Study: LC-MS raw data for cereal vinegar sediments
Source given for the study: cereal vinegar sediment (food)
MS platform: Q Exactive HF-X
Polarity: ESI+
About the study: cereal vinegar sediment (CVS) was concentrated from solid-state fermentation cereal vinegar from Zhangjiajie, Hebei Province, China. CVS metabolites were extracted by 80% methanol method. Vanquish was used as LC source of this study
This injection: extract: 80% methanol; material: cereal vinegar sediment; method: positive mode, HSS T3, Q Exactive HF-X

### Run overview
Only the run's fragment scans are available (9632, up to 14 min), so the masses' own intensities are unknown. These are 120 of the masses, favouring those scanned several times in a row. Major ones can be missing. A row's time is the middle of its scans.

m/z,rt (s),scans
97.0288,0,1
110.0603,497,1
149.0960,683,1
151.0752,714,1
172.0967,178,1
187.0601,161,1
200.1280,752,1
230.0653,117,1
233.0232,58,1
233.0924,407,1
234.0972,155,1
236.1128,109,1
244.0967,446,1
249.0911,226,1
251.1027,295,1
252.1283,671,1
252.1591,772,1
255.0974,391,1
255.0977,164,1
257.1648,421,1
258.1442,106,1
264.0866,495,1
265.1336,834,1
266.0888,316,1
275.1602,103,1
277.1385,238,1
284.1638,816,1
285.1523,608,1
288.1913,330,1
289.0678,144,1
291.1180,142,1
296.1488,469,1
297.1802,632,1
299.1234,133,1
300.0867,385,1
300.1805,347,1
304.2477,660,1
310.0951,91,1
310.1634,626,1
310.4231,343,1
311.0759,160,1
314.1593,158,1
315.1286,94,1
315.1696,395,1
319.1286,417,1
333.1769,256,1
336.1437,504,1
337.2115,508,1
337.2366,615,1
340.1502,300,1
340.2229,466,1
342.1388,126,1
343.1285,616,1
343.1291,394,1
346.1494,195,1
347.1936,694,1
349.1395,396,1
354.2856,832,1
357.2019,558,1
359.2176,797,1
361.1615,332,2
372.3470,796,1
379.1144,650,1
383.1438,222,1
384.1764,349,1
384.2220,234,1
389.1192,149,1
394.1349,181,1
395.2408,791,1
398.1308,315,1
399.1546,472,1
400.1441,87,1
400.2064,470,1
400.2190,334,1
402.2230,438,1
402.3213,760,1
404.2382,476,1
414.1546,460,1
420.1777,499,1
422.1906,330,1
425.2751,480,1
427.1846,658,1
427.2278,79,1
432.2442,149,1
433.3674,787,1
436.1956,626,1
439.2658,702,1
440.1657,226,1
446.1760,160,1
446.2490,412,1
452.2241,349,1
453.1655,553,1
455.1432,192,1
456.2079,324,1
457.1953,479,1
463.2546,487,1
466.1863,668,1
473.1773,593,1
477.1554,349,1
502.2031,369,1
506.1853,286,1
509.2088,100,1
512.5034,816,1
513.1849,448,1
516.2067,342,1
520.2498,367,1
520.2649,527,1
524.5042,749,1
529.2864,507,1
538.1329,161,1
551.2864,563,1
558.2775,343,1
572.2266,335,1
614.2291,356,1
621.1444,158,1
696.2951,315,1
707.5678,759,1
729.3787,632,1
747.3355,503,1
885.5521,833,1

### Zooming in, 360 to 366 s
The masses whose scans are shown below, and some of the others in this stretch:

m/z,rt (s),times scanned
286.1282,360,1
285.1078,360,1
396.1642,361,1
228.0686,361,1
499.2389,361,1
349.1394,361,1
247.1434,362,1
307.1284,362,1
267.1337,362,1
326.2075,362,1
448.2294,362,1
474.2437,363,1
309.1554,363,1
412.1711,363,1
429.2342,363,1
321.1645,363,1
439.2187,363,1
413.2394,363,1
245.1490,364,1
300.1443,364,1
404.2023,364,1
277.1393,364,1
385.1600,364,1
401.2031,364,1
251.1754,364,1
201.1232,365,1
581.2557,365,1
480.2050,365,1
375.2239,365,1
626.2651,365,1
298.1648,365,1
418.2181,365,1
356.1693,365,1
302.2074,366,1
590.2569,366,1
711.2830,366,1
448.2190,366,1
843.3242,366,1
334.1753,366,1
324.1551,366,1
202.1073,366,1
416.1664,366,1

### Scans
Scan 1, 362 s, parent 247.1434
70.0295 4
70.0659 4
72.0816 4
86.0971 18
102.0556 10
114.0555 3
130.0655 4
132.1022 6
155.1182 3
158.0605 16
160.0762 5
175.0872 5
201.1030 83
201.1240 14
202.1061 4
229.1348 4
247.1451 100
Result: Tentative composition C14H19N2O2+. Estimated probability 0.52.
Peak assignments: 247.1451: precursor | 229.1348: C14H17N2O+ (loss of H2O) | 201.1030: C12H13N2O+ (loss of C2H6O) | 175.0872: C10H11N2O+ (loss of C4H8O) | 160.0762: C10H10NO+ (loss of C4H9NO) | 158.0605: C10H8NO+ (loss of C4H11NO) | 132.1022: C6H14NO2+ | 130.0655: C9H8N+ | 102.0556: C4H8NO2+ | 86.0971: C5H12N+ | 72.0816: C4H10N+ | 70.0659: C4H8N+ | 70.0295: C3H4NO+

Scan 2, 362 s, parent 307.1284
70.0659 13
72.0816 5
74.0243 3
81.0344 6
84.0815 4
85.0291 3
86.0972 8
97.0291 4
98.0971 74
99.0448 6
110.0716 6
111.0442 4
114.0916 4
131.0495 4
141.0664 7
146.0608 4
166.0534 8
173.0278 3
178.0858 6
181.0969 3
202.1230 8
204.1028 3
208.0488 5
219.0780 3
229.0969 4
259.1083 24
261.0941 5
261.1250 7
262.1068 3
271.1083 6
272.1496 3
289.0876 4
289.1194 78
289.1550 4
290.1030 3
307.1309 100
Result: Tentative composition C15H19N2O5+. Estimated probability 0.72.
Peak assignments: 307.1309: precursor | 289.1194: C15H17N2O4+ (loss of H2O) | 271.1083: C15H15N2O3+ (loss of 2 H2O) | 261.1250: C14H17N2O3+ (loss of CH2O2) | 259.1083: C14H15N2O3+ (loss of CH4O2) | 204.1028: C12H14NO2+ | 202.1230: C13H16NO+ | 166.0534: C11H6N2+• | 146.0608: C9H8NO+ | 141.0664: C6H9N2O2+ | 131.0495: C9H7O+ | 114.0916: C6H12NO+ | 111.0442: C6H7O2+ | 99.0448: C5H7O2+ | 98.0971: C6H12N+ | 97.0291: C5H5O2+ | 86.0972: C5H12N+ | 84.0815: C5H10N+ | 81.0344: C5H5O+ | 72.0816: C4H10N+ | 70.0659: C4H8N+

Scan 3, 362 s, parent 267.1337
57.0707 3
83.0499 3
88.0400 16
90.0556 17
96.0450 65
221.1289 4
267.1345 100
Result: The ion is C13H19N2O4+. Estimated probability 0.94. Class: Carboxylic acids and derivatives.
Peak assignments: 267.1345: precursor | 221.1289: C12H17N2O2+ (loss of CH2O2) | 96.0450: C5H6NO+ | 90.0556: C3H8NO2+ | 88.0400: C3H6NO2+ | 83.0499: C5H7O+ | 57.0707: C4H9+

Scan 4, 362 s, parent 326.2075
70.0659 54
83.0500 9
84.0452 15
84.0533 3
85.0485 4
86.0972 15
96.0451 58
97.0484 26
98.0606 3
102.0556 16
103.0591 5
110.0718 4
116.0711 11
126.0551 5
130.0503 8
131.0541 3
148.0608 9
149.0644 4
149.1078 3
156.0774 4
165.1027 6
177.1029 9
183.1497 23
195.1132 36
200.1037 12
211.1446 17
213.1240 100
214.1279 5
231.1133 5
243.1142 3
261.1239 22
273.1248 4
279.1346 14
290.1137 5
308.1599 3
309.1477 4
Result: Likely formula C16H27N3O4 ([M+H]+, ion C16H28N3O4+). Estimated probability 0.97.
Peak assignments: 231.1133: C13H15N2O2+ | 213.1240: C10H17N2O3+ | 211.1446: C11H19N2O2+ | 200.1037: C8H14N3O3+ | 195.1132: C10H15N2O2+ | 183.1497: C10H19N2O+ | 177.1029: C10H13N2O+ | 165.1027: C9H13N2O+ | 148.0608: C5H10NO4+ | 130.0503: C5H8NO3+ | 126.0551: C6H8NO2+ | 116.0711: C5H10NO2+ | 110.0718: C5H8N3+ | 102.0556: C4H8NO2+ | 96.0451: C5H6NO+ | 86.0972: C5H12N+ | 84.0452: C4H6NO+ | 83.0500: C5H7O+ | 70.0659: C4H8N+

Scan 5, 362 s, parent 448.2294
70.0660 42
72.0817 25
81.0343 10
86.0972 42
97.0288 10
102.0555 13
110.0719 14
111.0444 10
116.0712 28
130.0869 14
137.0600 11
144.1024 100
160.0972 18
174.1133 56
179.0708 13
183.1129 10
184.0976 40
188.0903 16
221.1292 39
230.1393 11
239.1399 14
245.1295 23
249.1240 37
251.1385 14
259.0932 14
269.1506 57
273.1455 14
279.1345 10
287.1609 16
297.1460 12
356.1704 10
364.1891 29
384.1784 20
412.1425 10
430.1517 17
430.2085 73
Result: The ion is C20H30N7O5+. This ion alone may not settle the call. Estimated probability 0.91.
Peak assignments: 384.1784: C18H22N7O3+ | 356.1704: C13H22N7O5+ (loss of C7H8) | 297.1460: C14H21N2O5+ | 287.1609: C13H23N2O5+ | 279.1345: C14H19N2O4+ | 273.1455: C12H21N2O5+ | 269.1506: C13H21N2O4+ | 259.0932: C8H13N5O5+• | 251.1385: C11H17N5O2+• | 249.1240: C13H17N2O3+ | 245.1295: C14H17N2O2+ | 239.1399: C12H19N2O3+ | 230.1393: C11H20NO4+ | 221.1292: C12H17N2O2+ | 184.0976: C9H14NO3+ | 183.1129: C9H15N2O2+ | 179.0708: C10H11O3+ | 174.1133: C8H16NO3+ | 160.0972: C7H14NO3+ | 144.1024: C7H14NO2+ | 137.0600: C8H9O2+ | 130.0869: C6H12NO2+ | 116.0712: C5H10NO2+ | 111.0444: C6H7O2+ | 110.0719: C5H8N3+ | 102.0555: C4H8NO2+ | 97.0288: C5H5O2+ | 86.0972: C5H12N+ | 81.0343: C5H5O+ | 72.0817: C4H10N+ | 70.0660: C4H8N+

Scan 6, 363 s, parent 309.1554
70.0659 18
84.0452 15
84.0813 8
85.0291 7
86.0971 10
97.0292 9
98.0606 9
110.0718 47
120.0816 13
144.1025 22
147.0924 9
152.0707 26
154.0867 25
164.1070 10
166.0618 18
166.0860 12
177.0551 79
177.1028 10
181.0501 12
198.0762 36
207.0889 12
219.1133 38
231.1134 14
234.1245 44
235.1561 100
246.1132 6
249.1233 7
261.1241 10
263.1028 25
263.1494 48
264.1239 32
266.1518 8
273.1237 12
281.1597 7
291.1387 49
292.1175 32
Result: Losses from the precursor: C2H2O3 to 235.1561, C2H5NO2 to 234.1245. Low-mass fragments fit 154.0867 C8H12NO2+, 147.0924 C9H11N2+, 144.1025 C7H14NO2+, 120.0816 C8H10N+, 110.0718 C5H8N3+, 98.0606 C5H8NO+, 97.0292 C5H5O2+, 86.0971 C5H12N+, 85.0291 C4H5O2+, 84.0813 C5H10N+, 84.0452 C4H6NO+, 70.0659 C4H8N+. Often a marker: 110.0718 (histidine immonium), 70.0659 (proline immonium); isomers are possible.

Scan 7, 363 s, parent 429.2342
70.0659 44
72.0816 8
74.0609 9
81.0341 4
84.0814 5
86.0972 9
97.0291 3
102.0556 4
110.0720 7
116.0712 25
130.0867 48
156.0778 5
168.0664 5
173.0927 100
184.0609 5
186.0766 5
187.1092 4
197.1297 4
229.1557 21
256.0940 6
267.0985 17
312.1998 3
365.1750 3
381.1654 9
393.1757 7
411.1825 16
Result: Likely formula C19H32N4O7 ([M+H]+, ion C19H33N4O7+). Estimated probability 0.94.
Peak assignments: 267.0985: C12H15N2O5+ | 256.0940: C10H14N3O5+ | 229.1557: C11H21N2O3+ | 187.1092: C8H15N2O3+ | 186.0766: C8H12NO4+ | 184.0609: C8H10NO4+ | 173.0927: C7H13N2O3+ | 168.0664: C8H10NO3+ | 156.0778: C6H10N3O2+ | 130.0867: C6H12NO2+ | 116.0712: C5H10NO2+ | 110.0720: C5H8N3+ | 86.0972: C5H12N+ | 84.0814: C5H10N+ | 74.0609: C3H8NO+ | 72.0816: C4H10N+ | 70.0659: C4H8N+

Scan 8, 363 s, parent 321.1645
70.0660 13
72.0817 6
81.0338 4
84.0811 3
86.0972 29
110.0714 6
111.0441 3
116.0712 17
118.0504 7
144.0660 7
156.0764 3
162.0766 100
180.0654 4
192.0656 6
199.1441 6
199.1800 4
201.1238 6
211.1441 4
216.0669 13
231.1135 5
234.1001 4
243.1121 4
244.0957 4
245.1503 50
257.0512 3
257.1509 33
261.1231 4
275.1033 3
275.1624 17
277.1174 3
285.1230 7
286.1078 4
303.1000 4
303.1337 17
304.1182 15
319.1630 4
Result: Likely formula C13H24N2O7 ([M+H]+, ion C13H25N2O7+). Estimated probability 0.96. Class: Carboxylic acids and derivatives.
Peak assignments: 275.1624: C12H23N2O5+ (loss of CH2O2) | 257.1509: C12H21N2O4+ (loss of CH2O2 + H2O) | 245.1503: C11H21N2O4+ (loss of C2H4O3) | 231.1135: C13H15N2O2+ | 201.1238: C9H17N2O3+ | 199.1441: C10H19N2O2+ | 192.0656: C10H10NO3+ | 162.0766: C6H12NO4+ | 144.0660: C6H10NO3+ | 118.0504: C4H8NO3+ | 116.0712: C5H10NO2+ | 86.0972: C5H12N+ | 72.0817: C4H10N+ | 70.0660: C4H8N+

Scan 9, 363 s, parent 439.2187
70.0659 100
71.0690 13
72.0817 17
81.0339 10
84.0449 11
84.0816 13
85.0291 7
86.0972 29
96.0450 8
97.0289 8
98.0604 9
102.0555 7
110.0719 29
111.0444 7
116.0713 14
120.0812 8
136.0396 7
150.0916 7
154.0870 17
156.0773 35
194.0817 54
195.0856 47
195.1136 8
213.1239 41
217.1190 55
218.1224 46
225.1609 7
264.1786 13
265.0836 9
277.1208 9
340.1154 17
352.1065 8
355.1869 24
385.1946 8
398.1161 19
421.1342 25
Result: Low-mass fragments fit 156.0773 C6H10N3O2+, 154.0870 C8H12NO2+, 150.0916 C9H12NO+, 120.0812 C8H10N+, 116.0713 C5H10NO2+, 111.0444 C6H7O2+, 110.0719 C5H8N3+, 102.0555 C4H8NO2+, 98.0604 C5H8NO+, 97.0289 C5H5O2+, 96.0450 C5H6NO+, 86.0972 C5H12N+, 85.0291 C4H5O2+, 84.0816 C5H10N+, 84.0449 C4H6NO+, 81.0339 C5H5O+, 70.0659 C4H8N+. Often a marker: 110.0719 (histidine immonium), 86.0972 (leucine or isoleucine immonium), 70.0659 (proline immonium); isomers are possible. Candidate ion formulas, none certain: C20H31N4O7+, score 0.11.

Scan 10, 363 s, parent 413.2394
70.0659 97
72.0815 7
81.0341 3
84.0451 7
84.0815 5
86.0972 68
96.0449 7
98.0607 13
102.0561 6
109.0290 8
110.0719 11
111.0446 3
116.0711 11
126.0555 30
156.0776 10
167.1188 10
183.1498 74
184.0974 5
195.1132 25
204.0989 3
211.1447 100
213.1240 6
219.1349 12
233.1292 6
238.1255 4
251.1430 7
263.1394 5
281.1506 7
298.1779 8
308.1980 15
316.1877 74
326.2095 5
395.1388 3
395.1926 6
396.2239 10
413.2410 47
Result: Likely formula C19H32N4O6 ([M+H]+, ion C19H33N4O6+). Estimated probability 1.00.
Peak assignments: 413.2410: precursor | 326.2095: C16H28N3O4+ (loss of C3H5NO2) | 316.1877: C14H26N3O5+ (loss of C5H7NO) | 308.1980: C16H26N3O3+ | 298.1779: C14H24N3O4+ | 281.1506: C14H21N2O4+ | 263.1394: C14H19N2O3+ | 233.1292: C13H17N2O2+ | 219.1349: C9H19N2O4+ | 213.1240: C10H17N2O3+ | 211.1447: C11H19N2O2+ | 195.1132: C10H15N2O2+ | 184.0974: C9H14NO3+ | 183.1498: C10H19N2O+ | 167.1188: C9H15N2O+ | 156.0776: C6H10N3O2+ | 126.0555: C6H8NO2+ | 116.0711: C5H10NO2+ | 110.0719: C5H8N3+ | 109.0290: C6H5O2+ | 102.0561: C4H8NO2+ | 98.0607: C5H8NO+ | 96.0449: C5H6NO+ | 86.0972: C5H12N+ | 84.0815: C5H10N+ | 84.0451: C4H6NO+ | 72.0815: C4H10N+ | 70.0659: C4H8N+

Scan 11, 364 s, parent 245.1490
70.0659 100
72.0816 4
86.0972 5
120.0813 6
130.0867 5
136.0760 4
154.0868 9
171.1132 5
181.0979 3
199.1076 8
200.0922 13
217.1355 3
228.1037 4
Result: Likely formula C11H20N2O4 ([M+H]+, ion C11H21N2O4+). Estimated probability 0.79.
Peak assignments: 200.0922: C9H14NO4+ (loss of C2H7N) | 171.1132: C8H15N2O2+ (loss of C3H6O2) | 154.0868: C8H12NO2+ (loss of C3H9NO2) | 130.0867: C6H12NO2+ | 120.0813: C8H10N+ | 86.0972: C5H12N+ | 70.0659: C4H8N+

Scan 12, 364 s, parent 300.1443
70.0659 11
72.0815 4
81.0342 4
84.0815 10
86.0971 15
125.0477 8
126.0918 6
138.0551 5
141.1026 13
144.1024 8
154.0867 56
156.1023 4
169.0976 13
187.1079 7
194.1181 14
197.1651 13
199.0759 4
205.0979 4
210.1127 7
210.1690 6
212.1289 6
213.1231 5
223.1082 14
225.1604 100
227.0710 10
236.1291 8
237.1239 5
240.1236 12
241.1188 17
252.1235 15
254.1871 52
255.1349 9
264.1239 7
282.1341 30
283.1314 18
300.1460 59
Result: Tentative composition C14H22NO6+. This ion alone may not settle the call.

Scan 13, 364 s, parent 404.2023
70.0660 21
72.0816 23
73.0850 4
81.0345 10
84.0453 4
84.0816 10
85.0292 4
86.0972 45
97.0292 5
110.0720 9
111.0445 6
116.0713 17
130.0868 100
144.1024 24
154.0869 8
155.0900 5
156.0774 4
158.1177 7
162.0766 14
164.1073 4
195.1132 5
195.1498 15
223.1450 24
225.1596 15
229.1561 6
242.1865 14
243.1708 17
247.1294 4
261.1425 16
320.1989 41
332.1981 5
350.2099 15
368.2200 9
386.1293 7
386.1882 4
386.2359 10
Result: Best formula C17H29N3O8 as [M+H]+; not identified further.
Peak assignments: 247.1294: C10H19N2O5+ | 243.1708: C12H23N2O3+ | 242.1865: C12H24N3O2+ | 229.1561: C11H21N2O3+ | 223.1450: C12H19N2O2+ | 195.1498: C11H19N2O+ | 195.1132: C10H15N2O2+ | 162.0766: C6H12NO4+ | 158.1177: C8H16NO2+ | 154.0869: C8H12NO2+ | 144.1024: C7H14NO2+ | 130.0868: C6H12NO2+ | 116.0713: C5H10NO2+ | 111.0445: C6H7O2+ | 110.0720: C5H8N3+ | 97.0292: C5H5O2+ | 86.0972: C5H12N+ | 84.0816: C5H10N+ | 81.0345: C5H5O+ | 72.0816: C4H10N+ | 70.0660: C4H8N+

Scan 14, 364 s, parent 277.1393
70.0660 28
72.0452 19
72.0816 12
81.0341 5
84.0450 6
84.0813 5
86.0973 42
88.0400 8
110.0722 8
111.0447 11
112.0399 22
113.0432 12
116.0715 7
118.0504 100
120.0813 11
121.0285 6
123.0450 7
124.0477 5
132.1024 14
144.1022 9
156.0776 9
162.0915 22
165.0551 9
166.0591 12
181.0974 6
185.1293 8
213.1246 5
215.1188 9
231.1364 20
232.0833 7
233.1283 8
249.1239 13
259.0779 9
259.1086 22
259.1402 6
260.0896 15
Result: Likely formula C11H20N2O6 ([M+H]+, ion C11H21N2O6+). Estimated probability 1.00.
Peak assignments: 232.0833: C9H14NO6+ (loss of C2H7N) | 213.1246: C10H17N2O3+ (loss of CH2O2 + H2O) | 185.1293: C9H17N2O2+ (loss of C2H4O4) | 181.0974: C9H13N2O2+ | 165.0551: C9H9O3+ | 162.0915: C10H12NO+ | 144.1022: C7H14NO2+ | 132.1024: C6H14NO2+ | 123.0450: C7H7O2+ | 121.0285: C7H5O2+ | 120.0813: C8H10N+ | 118.0504: C4H8NO3+ | 116.0715: C5H10NO2+ | 112.0399: C5H6NO2+ | 111.0447: C6H7O2+ | 88.0400: C3H6NO2+ | 86.0973: C5H12N+ | 84.0813: C5H10N+ | 84.0450: C4H6NO+ | 81.0341: C5H5O+ | 72.0816: C4H10N+ | 72.0452: C3H6NO+ | 70.0660: C4H8N+

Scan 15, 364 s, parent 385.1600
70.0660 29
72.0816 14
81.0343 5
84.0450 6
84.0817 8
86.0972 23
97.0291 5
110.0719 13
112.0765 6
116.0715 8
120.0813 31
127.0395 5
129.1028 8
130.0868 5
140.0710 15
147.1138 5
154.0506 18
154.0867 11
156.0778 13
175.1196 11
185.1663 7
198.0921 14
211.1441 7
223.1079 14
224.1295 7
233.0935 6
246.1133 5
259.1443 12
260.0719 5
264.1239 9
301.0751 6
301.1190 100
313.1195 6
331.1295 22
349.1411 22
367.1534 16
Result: Losses from the precursor: 2 H2O to 349.1411, 3 H2O to 331.1295, C6H10O5 to 223.1079. Low-mass fragments fit 156.0778 C6H10N3O2+, 154.0867 C8H12NO2+, 154.0506 C7H8NO3+, 140.0710 C7H10NO2+, 129.1028 C6H13N2O+, 127.0395 C6H7O3+, 120.0813 C8H10N+, 116.0715 C5H10NO2+, 112.0765 C6H10NO+, 110.0719 C5H8N3+, 97.0291 C5H5O2+, 86.0972 C5H12N+, 84.0817 C5H10N+, 84.0450 C4H6NO+, 72.0816 C4H10N+, 70.0660 C4H8N+. Often a marker: 120.0813 (phenylalanine immonium), 86.0972 (leucine or isoleucine immonium), 70.0660 (proline immonium); isomers are possible.

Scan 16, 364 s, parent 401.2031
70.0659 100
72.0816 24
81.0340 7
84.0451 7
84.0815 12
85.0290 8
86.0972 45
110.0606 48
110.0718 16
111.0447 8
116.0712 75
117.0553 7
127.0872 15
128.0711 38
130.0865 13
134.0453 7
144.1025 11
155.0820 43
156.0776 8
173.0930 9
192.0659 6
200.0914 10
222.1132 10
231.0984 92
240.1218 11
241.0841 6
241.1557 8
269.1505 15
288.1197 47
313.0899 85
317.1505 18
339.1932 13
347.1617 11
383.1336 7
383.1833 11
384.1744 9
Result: Low-mass fragments fit 173.0930 C7H13N2O3+, 156.0776 C6H10N3O2+, 155.0820 C7H11N2O2+, 144.1025 C7H14NO2+, 130.0865 C6H12NO2+, 128.0711 C6H10NO2+, 127.0872 C6H11N2O+, 117.0553 C5H9O3+, 116.0712 C5H10NO2+, 111.0447 C6H7O2+, 110.0718 C5H8N3+, 110.0606 C6H8NO+, 86.0972 C5H12N+, 85.0290 C4H5O2+, 84.0815 C5H10N+, 84.0451 C4H6NO+, 81.0340 C5H5O+, 72.0816 C4H10N+, 70.0659 C4H8N+. Often a marker: 110.0718 (histidine immonium), 86.0972 (leucine or isoleucine immonium), 70.0659 (proline immonium); isomers are possible.

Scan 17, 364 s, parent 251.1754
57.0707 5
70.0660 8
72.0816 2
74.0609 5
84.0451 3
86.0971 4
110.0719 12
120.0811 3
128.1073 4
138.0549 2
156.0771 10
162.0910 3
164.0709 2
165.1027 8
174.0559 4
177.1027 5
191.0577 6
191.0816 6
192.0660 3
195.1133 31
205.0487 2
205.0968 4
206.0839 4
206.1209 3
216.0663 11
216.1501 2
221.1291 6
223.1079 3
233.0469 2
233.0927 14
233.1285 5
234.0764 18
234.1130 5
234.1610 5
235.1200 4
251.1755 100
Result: Losses from the precursor: C4H8 to 195.1133. Low-mass fragments fit 165.1027 C9H13N2O+, 128.1073 C7H14NO+, 120.0811 C8H10N+, 86.0971 C5H12N+, 84.0451 C4H6NO+, 74.0609 C3H8NO+, 72.0816 C4H10N+, 70.0660 C4H8N+. Often a marker: 70.0660 (proline immonium); isomers are possible.

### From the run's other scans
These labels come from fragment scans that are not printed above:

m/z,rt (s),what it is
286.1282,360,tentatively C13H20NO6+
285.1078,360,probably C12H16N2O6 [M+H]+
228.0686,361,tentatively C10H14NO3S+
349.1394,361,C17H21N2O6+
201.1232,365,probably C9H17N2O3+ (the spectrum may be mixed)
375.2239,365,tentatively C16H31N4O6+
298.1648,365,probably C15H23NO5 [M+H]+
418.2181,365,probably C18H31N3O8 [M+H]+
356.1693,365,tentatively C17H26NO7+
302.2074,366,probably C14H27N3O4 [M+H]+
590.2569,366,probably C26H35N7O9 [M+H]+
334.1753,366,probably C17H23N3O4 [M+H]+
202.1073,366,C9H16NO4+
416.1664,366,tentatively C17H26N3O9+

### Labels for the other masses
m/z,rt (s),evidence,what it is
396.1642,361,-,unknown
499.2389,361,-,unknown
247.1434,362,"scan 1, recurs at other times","tentatively C14H19N2O2+ (perhaps background, or a peak's tail)"
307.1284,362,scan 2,tentatively C15H19N2O5+
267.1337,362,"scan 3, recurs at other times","C13H19N2O4+ (perhaps background, or a peak's tail)"
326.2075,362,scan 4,probably C16H27N3O4 [M+H]+
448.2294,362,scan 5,probably C20H30N7O5+
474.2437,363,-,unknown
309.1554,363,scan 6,unknown
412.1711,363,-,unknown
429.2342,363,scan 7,probably C19H32N4O7 [M+H]+
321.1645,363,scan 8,probably C13H24N2O7 [M+H]+
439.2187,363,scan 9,unknown
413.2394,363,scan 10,probably C19H32N4O6 [M+H]+
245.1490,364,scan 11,probably C11H20N2O4 [M+H]+
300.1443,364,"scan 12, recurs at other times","tentatively C14H22NO6+ (perhaps background, or a peak's tail)"
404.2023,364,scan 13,probably C17H29N3O8 [M+H]+
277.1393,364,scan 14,probably C11H20N2O6 [M+H]+
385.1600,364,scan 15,unknown
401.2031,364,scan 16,unknown
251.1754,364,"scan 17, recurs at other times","unknown (perhaps background, or a peak's tail)"
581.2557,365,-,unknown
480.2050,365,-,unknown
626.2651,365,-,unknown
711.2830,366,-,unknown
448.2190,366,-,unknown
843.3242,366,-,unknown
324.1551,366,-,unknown